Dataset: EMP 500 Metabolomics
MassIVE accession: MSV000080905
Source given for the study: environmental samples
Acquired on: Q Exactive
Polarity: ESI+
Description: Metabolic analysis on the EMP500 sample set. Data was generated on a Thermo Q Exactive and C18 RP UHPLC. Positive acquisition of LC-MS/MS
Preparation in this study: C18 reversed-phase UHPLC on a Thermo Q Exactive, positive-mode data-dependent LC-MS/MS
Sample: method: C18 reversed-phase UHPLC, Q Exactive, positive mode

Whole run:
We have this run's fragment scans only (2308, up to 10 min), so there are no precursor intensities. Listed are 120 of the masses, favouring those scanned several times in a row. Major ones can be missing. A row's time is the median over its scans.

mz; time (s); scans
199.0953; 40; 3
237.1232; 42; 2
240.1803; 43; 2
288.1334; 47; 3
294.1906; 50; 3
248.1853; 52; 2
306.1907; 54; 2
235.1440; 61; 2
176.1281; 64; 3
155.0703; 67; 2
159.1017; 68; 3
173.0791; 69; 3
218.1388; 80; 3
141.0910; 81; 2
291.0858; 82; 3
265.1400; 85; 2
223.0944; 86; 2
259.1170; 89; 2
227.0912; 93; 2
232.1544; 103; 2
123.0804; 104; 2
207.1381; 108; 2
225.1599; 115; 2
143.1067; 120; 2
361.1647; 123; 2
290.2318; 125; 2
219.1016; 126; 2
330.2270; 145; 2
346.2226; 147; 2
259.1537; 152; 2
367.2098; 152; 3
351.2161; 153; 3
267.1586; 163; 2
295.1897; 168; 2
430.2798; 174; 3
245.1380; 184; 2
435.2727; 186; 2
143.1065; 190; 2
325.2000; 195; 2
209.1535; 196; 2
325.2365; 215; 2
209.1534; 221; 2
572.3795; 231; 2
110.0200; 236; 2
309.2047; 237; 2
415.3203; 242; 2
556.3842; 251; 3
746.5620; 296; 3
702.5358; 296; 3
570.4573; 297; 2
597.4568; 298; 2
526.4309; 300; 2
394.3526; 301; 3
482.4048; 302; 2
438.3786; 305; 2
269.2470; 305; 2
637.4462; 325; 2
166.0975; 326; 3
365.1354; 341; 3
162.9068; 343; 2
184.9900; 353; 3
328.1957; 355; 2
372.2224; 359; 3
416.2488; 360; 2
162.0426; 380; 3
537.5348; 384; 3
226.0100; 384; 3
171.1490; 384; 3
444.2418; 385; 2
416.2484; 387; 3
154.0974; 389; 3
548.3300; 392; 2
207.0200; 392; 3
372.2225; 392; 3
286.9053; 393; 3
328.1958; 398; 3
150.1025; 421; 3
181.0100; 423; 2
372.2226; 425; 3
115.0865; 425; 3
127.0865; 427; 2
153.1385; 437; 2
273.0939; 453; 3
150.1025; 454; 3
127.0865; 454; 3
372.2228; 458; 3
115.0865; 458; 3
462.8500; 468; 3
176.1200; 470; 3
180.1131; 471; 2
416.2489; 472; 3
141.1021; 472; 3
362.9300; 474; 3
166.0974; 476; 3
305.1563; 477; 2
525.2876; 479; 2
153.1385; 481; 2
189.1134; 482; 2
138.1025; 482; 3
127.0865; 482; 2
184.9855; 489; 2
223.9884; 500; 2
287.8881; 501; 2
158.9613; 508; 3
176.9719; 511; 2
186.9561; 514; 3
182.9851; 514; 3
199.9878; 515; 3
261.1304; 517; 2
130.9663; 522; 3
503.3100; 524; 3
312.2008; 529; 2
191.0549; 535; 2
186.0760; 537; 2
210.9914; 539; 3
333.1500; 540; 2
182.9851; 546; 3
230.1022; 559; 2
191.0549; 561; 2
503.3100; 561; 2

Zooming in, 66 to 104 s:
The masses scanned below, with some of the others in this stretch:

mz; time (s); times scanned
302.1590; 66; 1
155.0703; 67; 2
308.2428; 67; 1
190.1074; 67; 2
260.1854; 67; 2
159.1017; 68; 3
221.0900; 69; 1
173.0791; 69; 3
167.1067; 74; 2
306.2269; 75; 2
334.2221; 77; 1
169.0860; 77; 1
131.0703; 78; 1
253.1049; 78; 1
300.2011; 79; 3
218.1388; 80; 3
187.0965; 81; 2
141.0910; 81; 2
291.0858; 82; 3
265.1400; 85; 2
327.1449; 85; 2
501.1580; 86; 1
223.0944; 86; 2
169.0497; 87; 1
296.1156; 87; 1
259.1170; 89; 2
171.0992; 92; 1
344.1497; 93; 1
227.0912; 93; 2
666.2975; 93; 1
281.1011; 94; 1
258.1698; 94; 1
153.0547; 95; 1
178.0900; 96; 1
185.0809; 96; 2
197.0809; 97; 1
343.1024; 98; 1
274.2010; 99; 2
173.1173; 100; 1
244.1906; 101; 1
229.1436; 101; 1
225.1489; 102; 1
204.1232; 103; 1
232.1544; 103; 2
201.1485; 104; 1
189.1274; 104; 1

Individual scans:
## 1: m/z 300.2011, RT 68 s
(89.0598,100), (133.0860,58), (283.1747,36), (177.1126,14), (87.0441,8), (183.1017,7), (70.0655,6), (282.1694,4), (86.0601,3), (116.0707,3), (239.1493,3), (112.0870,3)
Best structure, with high confidence: Hexaethylene glycol, OCCOCCOCCOCCOCCOCCO (C12H26O7, [M+NH4]+). Confidence 0.92.
Annotated peaks: 283.1747: C12H27O7+ (NH3 lost) | 183.1017: C10H15O3+ | 133.0860: C6H13O3+ (piece *CCOCCOCCO) | 89.0598: C4H9O2+ (piece *CCOCCO) | 87.0441: C4H7O2+
Chance of each structure for C12H26O7 [M+NH4]+: Hexaethylene glycol, OCCOCCOCCOCCOCCOCCO 0.92 | something else 0.08

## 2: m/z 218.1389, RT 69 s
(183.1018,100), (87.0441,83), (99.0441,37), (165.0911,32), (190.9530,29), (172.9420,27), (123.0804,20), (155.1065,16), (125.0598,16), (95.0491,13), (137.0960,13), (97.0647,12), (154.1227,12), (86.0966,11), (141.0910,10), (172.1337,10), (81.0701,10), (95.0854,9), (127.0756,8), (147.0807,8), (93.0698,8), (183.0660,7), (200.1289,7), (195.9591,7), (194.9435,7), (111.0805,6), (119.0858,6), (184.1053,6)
The ion is C10H20NO4+. Confidence 1.00.
Annotated peaks: 200.1289: C10H18NO3+ (H2O lost) | 183.1018: C10H15O3+ (H2O + NH3 lost) | 172.1337: C9H18NO2+ (CH2O2 lost) | 165.0911: C10H13O2+ (2 H2O + NH3 lost) | 155.1065: C9H15O2+ (CH5NO2 lost) | 154.1227: C9H16NO+ (CH2O2 + H2O lost) | 147.0807: C10H11O+ | 141.0910: C8H13O2+ (C2H7NO2 lost) | 137.0960: C9H13O+ | 127.0756: C7H11O2+ (C3H9NO2 lost) | 125.0598: C7H9O2+ | 123.0804: C8H11O+ | 119.0858: C9H11+ | 111.0805: C7H11O+ | 99.0441: C5H7O2+ | 97.0647: C6H9O+ | 95.0854: C7H11+ | 95.0491: C6H7O+ | 93.0698: C7H9+ | 87.0441: C4H7O2+ | 81.0701: C6H9+

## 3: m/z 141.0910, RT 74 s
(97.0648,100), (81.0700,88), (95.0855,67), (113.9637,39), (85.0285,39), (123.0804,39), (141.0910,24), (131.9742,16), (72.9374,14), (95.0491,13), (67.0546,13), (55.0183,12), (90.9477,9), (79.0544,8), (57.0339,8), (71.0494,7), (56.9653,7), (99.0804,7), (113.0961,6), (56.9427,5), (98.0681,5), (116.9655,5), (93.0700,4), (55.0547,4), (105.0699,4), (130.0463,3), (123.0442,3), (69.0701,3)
The ion is C8H13O2+. Confidence 1.00.
Annotated peaks: 141.0910: precursor | 123.0804: C8H11O+ (H2O lost) | 113.0961: C7H13O+ (CO lost) | 99.0804: C6H11O+ (C2H2O lost) | 97.0648: C6H9O+ (C2H4O lost) | 95.0855: C7H11+ (CH2O2 lost) | 95.0491: C6H7O+ (C2H6O lost) | 93.0700: C7H9+ (CH4O2 lost) | 85.0285: C4H5O2+ (C4H8 lost) | 81.0700: C6H9+ (C2H4O2 lost) | 79.0544: C6H7+ (C2H6O2 lost) | 71.0494: C4H7O+ (C4H6O lost) | 67.0546: C5H7+ (C3H6O2 lost) | 57.0339: C3H5O+ (C5H8O lost) | 55.0547: C4H7+ (C4H6O2 lost) | 55.0183: C3H3O+ (C5H10O lost)

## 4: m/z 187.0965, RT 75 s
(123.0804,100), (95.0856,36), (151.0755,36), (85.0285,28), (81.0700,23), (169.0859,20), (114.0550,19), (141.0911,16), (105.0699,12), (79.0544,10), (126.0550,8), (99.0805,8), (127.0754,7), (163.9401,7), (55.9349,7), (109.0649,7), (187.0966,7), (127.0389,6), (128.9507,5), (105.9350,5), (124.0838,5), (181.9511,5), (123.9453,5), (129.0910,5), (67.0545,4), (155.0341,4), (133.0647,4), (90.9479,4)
The ion is C9H15O4+. Confidence 1.00.
Annotated peaks: 187.0966: precursor | 169.0859: C9H13O3+ (H2O lost) | 151.0755: C9H11O2+ (2 H2O lost) | 141.0911: C8H13O2+ (CH2O2 lost) | 129.0910: C7H13O2+ (C2H2O2 lost) | 127.0754: C7H11O2+ (C2H4O2 lost) | 127.0389: C6H7O3+ (C3H8O lost) | 123.0804: C8H11O+ (CH2O2 + H2O lost) | 109.0649: C7H9O+ (C2H6O3 lost) | 105.0699: C8H9+ | 99.0805: C6H11O+ (C3H4O3 lost) | 95.0856: C7H11+ (C2H4O4 lost) | 85.0285: C4H5O2+ | 81.0700: C6H9+ | 79.0544: C6H7+ | 67.0545: C5H7+

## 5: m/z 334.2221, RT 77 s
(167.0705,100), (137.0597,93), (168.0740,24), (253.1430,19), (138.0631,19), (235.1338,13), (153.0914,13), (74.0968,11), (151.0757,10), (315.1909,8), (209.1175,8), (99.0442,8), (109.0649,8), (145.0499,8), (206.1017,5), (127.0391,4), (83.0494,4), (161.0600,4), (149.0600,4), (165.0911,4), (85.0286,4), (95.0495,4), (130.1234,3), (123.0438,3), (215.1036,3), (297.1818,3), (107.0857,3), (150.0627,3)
Tentative composition C16H32NO6+. This ion alone may not settle the call. Confidence 0.82.
Annotated peaks: 253.1430: C14H21O4+ | 235.1338: C14H19O3+ | 206.1017: C8H16NO5+ | 167.0705: C9H11O3+ | 153.0914: C9H13O2+ | 151.0757: C9H11O2+ | 145.0499: C6H9O4+ | 137.0597: C8H9O2+ | 127.0391: C6H7O3+ | 109.0649: C7H9O+ | 99.0442: C5H7O2+ | 83.0494: C5H7O+ | 74.0968: C4H12N+

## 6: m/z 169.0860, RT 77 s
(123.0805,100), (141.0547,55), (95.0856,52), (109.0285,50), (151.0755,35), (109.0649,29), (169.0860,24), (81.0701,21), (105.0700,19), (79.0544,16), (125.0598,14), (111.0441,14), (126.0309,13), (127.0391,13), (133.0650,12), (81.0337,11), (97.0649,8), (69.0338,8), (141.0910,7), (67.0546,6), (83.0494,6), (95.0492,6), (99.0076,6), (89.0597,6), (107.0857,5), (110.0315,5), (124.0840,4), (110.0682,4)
The ion is C9H13O3+. Confidence 1.00.
Annotated peaks: 169.0860: precursor | 151.0755: C9H11O2+ (H2O lost) | 141.0910: C8H13O2+ (CO lost) | 141.0547: C7H9O3+ (C2H4 lost) | 133.0650: C9H9O+ (2 H2O lost) | 127.0391: C6H7O3+ (C3H6 lost) | 126.0309: C6H6O3+• | 125.0598: C7H9O2+ (C2H4O lost) | 123.0805: C8H11O+ (CH2O2 lost) | 111.0441: C6H7O2+ (C3H6O lost) | 109.0649: C7H9O+ (C2H4O2 lost) | 109.0285: C6H5O2+ (C3H8O lost) | 107.0857: C8H11+ (CH2O3 lost) | 105.0700: C8H9+ (CH2O2 + H2O lost) | 99.0076: C4H3O3+ (C5H10 lost) | 97.0649: C6H9O+ (C3H4O2 lost) | 95.0856: C7H11+ (C2H2O3 lost) | 95.0492: C6H7O+ (C3H6O2 lost) | 89.0597: C4H9O2+ (C5H4O lost) | 83.0494: C5H7O+ (C4H6O2 lost) | 81.0701: C6H9+ (C3H4O3 lost) | 81.0337: C5H5O+ (C4H8O2 lost) | 79.0544: C6H7+ (C3H6O3 lost) | 69.0338: C4H5O+ | 67.0546: C5H7+

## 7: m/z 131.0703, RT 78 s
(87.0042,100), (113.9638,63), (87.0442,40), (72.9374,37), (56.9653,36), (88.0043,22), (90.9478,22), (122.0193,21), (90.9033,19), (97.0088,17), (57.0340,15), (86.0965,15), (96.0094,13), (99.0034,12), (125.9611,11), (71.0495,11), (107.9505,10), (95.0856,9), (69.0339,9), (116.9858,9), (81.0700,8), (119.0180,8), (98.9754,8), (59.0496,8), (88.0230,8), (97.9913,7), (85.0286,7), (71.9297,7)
Precursor loses C2H4O2 to 71.0495. By mass alone: 87.0442 C4H7O2+, 85.0286 C4H5O2+, 81.0700 C6H9+, 71.0495 C4H7O+, 69.0339 C4H5O+, 59.0496 C3H7O+, 57.0340 C3H5O+.

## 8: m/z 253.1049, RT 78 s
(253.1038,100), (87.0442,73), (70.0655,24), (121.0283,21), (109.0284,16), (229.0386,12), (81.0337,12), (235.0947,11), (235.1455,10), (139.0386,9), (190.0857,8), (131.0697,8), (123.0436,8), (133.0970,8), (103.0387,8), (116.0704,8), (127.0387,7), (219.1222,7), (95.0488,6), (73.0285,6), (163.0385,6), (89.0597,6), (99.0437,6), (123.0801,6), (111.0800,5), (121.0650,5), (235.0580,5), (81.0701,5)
Ranked ion formulas (unconfirmed): C9H13N6O3+, score 0.56. The first would be C9H12N6O3 as [M+H]+. Under C9H13N6O3+: assigned product ions: 235.0947 C9H11N6O2+, 116.0704 C5H10NO2+, 103.0387 C4H7O3+, 99.0437 C5H7O2+, 89.0597 C4H9O2+, 87.0442 C4H7O2+, 81.0337 C5H5O+, 73.0285 C3H5O2+, 70.0655 C4H8N+. Precursor loses H2O to 235.0947.

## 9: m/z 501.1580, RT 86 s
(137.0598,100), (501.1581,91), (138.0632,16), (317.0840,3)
Tentatively Kelampayoside A, COc1cc(OC2OC(COC3OCC(O)(CO)C3O)C(O)C(O)C2O)cc(OC)c1OC or a related isomer (C20H30O13, [M+Na]+). Confidence 0.61.
Annotated peaks: 501.1581: precursor | 137.0598: C8H9O2+
Chance of each structure for C20H30O13 [M+Na]+: Kelampayoside A, COc1cc(OC2OC(COC3OCC(O)(CO)C3O)C(O)C(O)C2O)cc(OC)c1OC 0.10 | COc1cc(OC2OC(COC3OCC(O)C(O)C3O)C(O)C(O)C2O)cc(OC)c1OC 0.05 | something else 0.85

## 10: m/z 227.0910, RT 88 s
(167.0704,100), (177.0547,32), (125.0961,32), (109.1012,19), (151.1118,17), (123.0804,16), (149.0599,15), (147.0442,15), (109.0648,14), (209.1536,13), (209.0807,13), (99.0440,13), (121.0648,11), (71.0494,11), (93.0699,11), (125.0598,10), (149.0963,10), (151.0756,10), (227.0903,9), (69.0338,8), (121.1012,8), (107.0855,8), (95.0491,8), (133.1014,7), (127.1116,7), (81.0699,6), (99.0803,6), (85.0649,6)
Ion C11H15O5+, likely [M+H]+ of C11H14O5; structure open. A better scan would help confirm this. Confidence 0.88.
Annotated peaks: 227.0903: precursor | 209.0807: C11H13O4+ (H2O lost) | 177.0547: C10H9O3+ | 167.0704: C9H11O3+ (C2H4O2 lost) | 151.0756: C9H11O2+ (C2H4O3 lost) | 149.0963: C10H13O+ (CH2O4 lost) | 149.0599: C9H9O2+ (C2H6O3 lost) | 147.0442: C9H7O2+ | 127.1116: C8H15O+ (C3O4 lost) | 125.0961: C8H13O+ | 125.0598: C7H9O2+ | 123.0804: C8H11O+ | 121.1012: C9H13+ | 121.0648: C8H9O+ | 109.1012: C8H13+ | 109.0648: C7H9O+ | 107.0855: C8H11+ | 99.0803: C6H11O+ | 99.0440: C5H7O2+ | 95.0491: C6H7O+ | 93.0699: C7H9+ | 85.0649: C5H9O+ | 81.0699: C6H9+ | 71.0494: C4H7O+ | 69.0338: C4H5O+

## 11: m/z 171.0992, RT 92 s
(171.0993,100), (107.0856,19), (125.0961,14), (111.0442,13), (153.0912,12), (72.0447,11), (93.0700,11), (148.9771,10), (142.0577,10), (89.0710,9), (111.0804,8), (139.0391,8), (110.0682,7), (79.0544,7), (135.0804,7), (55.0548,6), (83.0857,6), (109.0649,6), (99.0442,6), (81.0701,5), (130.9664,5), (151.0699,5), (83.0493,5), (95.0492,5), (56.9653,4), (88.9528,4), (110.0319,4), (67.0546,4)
The ion is C7H16NaO3+. This ion alone may not settle the call.

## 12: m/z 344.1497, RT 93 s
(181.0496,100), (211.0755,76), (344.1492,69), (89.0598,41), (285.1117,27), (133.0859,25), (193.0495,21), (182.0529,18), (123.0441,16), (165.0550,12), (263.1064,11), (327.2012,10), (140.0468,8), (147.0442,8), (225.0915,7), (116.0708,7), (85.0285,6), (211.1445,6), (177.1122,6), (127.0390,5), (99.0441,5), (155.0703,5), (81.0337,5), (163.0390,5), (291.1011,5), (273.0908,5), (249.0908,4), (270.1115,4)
Ion C19H22NO5+, likely [M+NH4]+ of C19H18O5; structure open. Confidence 0.78.
Annotated peaks: 344.1492: precursor | 291.1011: C19H15O3+ (2 H2O + NH3 lost) | 285.1117: C17H17O4+ (C2H5NO lost) | 273.0908: C19H13O2+ | 270.1115: C16H16NO3+ (C3H6O2 lost) | 263.1064: C18H15O2+ | 249.0908: C17H13O2+ | 225.0915: C15H13O2+ | 211.0755: C14H11O2+ | 193.0495: C10H9O4+ | 181.0496: C9H9O4+ | 165.0550: C9H9O3+ | 163.0390: C9H7O3+ | 155.0703: C8H11O3+ | 147.0442: C9H7O2+ | 127.0390: C6H7O3+ | 123.0441: C7H7O2+ | 99.0441: C5H7O2+ | 85.0285: C4H5O2+ | 81.0337: C5H5O+

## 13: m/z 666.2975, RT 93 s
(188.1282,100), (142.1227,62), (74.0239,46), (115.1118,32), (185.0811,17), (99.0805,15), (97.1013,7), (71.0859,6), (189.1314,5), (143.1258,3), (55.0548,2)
Tentative composition C30H44N5O12+. This ion alone may not settle the call. Confidence 0.71.
Annotated peaks: 188.1282: C9H18NO3+ | 185.0811: C9H13O4+ | 142.1227: C8H16NO+ | 115.1118: C7H15O+ | 99.0805: C6H11O+ | 97.1013: C7H13+ | 74.0239: C2H4NO2+ | 71.0859: C5H11+

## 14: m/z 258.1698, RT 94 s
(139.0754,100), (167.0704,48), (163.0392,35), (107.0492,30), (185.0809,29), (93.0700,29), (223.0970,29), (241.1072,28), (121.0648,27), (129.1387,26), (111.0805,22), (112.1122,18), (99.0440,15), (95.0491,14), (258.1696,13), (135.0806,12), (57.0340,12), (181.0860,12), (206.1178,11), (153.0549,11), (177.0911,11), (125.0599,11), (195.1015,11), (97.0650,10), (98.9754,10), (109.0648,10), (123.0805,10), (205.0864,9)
Tentative composition C13H24NO4+. Confidence 0.63.
Annotated peaks: 258.1696: precursor | 206.1178: C12H16NO2+ | 195.1015: C11H15O3+ | 185.0809: C9H13O4+ (C4H11N lost) | 181.0860: C10H13O3+ | 177.0911: C11H13O2+ | 139.0754: C8H11O2+ | 135.0806: C9H11O+ | 125.0599: C7H9O2+ | 123.0805: C8H11O+ | 121.0648: C8H9O+ | 111.0805: C7H11O+ | 109.0648: C7H9O+ | 107.0492: C7H7O+ | 99.0440: C5H7O2+ | 97.0650: C6H9O+ | 95.0491: C6H7O+ | 93.0700: C7H9+ | 57.0340: C3H5O+

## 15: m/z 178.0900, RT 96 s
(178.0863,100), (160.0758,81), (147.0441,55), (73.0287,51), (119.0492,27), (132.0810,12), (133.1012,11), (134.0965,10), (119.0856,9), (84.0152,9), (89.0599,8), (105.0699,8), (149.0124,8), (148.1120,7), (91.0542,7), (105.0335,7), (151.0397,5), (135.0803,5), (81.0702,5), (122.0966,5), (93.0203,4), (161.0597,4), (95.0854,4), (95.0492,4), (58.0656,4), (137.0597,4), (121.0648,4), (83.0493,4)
By mass alone: 89.0599 C4H9O2+, 73.0287 C3H5O2+.

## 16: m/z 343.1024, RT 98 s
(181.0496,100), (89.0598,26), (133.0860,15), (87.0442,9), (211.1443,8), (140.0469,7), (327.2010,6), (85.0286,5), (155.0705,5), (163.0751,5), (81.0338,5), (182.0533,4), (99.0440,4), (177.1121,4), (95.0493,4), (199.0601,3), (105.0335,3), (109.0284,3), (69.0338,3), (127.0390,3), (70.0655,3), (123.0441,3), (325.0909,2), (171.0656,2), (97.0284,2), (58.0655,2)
Tentatively COc1cc(C(=O)OCC2OC(O)C(O)C(O)C2O)cc(OC)c1O or a related isomer (C15H20O10, [M+H-H2O]+). Confidence 0.51.
Annotated peaks: 181.0496: C9H9O4+ | 163.0751: C10H11O2+ | 155.0705: C8H11O3+ | 133.0860: C6H13O3+ | 89.0598: C4H9O2+ | 87.0442: C4H7O2+ | 85.0286: C4H5O2+ | 81.0338: C5H5O+
Chance of each structure for C15H20O10 [M+H-H2O]+: COc1cc(C(=O)OCC2OC(O)C(O)C(O)C2O)cc(OC)c1O 0.38 | Benzoic acid + 1O, 2MeO, O-Hex, COc1cc(C(=O)OC2OC(CO)C(O)C(O)C2O)cc(OC)c1O 0.09 | something else 0.53

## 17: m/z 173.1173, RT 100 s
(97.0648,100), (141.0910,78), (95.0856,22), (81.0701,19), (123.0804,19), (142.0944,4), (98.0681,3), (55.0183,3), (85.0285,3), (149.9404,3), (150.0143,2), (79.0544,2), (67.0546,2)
The ion is C9H17O3+. Confidence 1.00.
Annotated peaks: 141.0910: C8H13O2+ (CH4O lost) | 123.0804: C8H11O+ | 97.0648: C6H9O+ (C3H8O2 lost) | 95.0856: C7H11+ (C2H6O3 lost) | 81.0701: C6H9+ (C3H8O3 lost)

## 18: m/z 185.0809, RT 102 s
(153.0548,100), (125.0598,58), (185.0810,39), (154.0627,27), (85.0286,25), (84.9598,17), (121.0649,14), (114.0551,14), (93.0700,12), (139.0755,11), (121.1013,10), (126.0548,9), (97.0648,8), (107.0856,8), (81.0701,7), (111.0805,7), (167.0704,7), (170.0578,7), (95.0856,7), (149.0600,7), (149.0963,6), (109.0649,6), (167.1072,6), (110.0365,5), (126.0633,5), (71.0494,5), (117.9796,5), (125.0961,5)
Ion C9H13O4+, likely [M+H]+ of C9H12O4; structure open. Confidence 1.00.
Annotated peaks: 185.0810: precursor | 167.0704: C9H11O3+ (H2O lost) | 154.0627: C8H10O3+• | 153.0548: C8H9O3+ (CH4O lost) | 149.0600: C9H9O2+ (2 H2O lost) | 139.0755: C8H11O2+ (CH2O2 lost) | 125.0598: C7H9O2+ (C2H4O2 lost) | 121.0649: C8H9O+ (CH2O2 + H2O lost) | 111.0805: C7H11O+ (C2H2O3 lost) | 109.0649: C7H9O+ (C2H4O3 lost) | 107.0856: C8H11+ (CH2O4 lost) | 97.0648: C6H9O+ (C3H4O3 lost) | 95.0856: C7H11+ (C2H2O4 lost) | 93.0700: C7H9+ (C2H4O4 lost) | 85.0286: C4H5O2+ | 81.0701: C6H9+ | 71.0494: C4H7O+
Chance of each structure for C9H12O4 [M+H]+: 3,4,5-Trimethoxyphenol, COc1cc(O)cc(OC)c1OC 0.46 | 2,4,5-trimethoxyphenol, COc1cc(OC)c(OC)cc1O 0.11 | something else 0.43

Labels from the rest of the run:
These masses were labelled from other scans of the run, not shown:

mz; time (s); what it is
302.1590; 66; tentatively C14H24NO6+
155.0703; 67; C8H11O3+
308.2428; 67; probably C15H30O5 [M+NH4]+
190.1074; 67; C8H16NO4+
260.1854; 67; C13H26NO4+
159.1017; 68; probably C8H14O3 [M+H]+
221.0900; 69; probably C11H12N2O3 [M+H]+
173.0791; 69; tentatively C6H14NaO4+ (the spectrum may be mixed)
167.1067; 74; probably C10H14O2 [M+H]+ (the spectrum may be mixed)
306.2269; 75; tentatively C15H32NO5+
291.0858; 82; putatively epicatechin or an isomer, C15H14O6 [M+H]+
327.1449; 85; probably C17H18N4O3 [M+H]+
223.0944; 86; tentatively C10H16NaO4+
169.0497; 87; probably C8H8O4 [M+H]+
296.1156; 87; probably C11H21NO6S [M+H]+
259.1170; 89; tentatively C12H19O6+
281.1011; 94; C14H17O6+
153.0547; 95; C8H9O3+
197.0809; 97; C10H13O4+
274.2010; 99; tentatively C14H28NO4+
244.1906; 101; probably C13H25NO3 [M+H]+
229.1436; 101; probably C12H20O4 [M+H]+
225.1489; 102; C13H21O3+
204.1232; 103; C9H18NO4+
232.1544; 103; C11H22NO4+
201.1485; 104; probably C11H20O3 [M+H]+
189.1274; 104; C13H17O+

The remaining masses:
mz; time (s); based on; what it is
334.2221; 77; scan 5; tentatively C16H32NO6+
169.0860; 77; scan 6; C9H13O3+
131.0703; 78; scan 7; unlabelled
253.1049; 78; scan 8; unlabelled
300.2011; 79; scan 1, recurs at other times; Hexaethylene glycol, C12H26O7 [M+NH4]+, usually a lab contaminant (perhaps background, or a peak's tail)
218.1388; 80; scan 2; C10H20NO4+
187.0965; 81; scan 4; C9H15O4+
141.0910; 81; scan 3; C8H13O2+
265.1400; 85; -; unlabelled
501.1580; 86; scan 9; tentatively Kelampayoside A or an isomer, C20H30O13 [M+Na]+
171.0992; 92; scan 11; probably C7H16NaO3+
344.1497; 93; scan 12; probably C19H18O5 [M+NH4]+
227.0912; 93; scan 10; probably C11H14O5 [M+H]+
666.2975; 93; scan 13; tentatively C30H44N5O12+
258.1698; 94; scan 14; tentatively C13H24NO4+
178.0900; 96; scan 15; unlabelled
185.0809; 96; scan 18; probably C9H12O4 [M+H]+
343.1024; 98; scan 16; tentatively COc1cc(C(=O)OCC2OC(O)C(O)C(O)C2O)cc(OC)c1O or an isomer, C15H20O10 [M+H-H2O]+
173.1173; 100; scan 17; C9H17O3+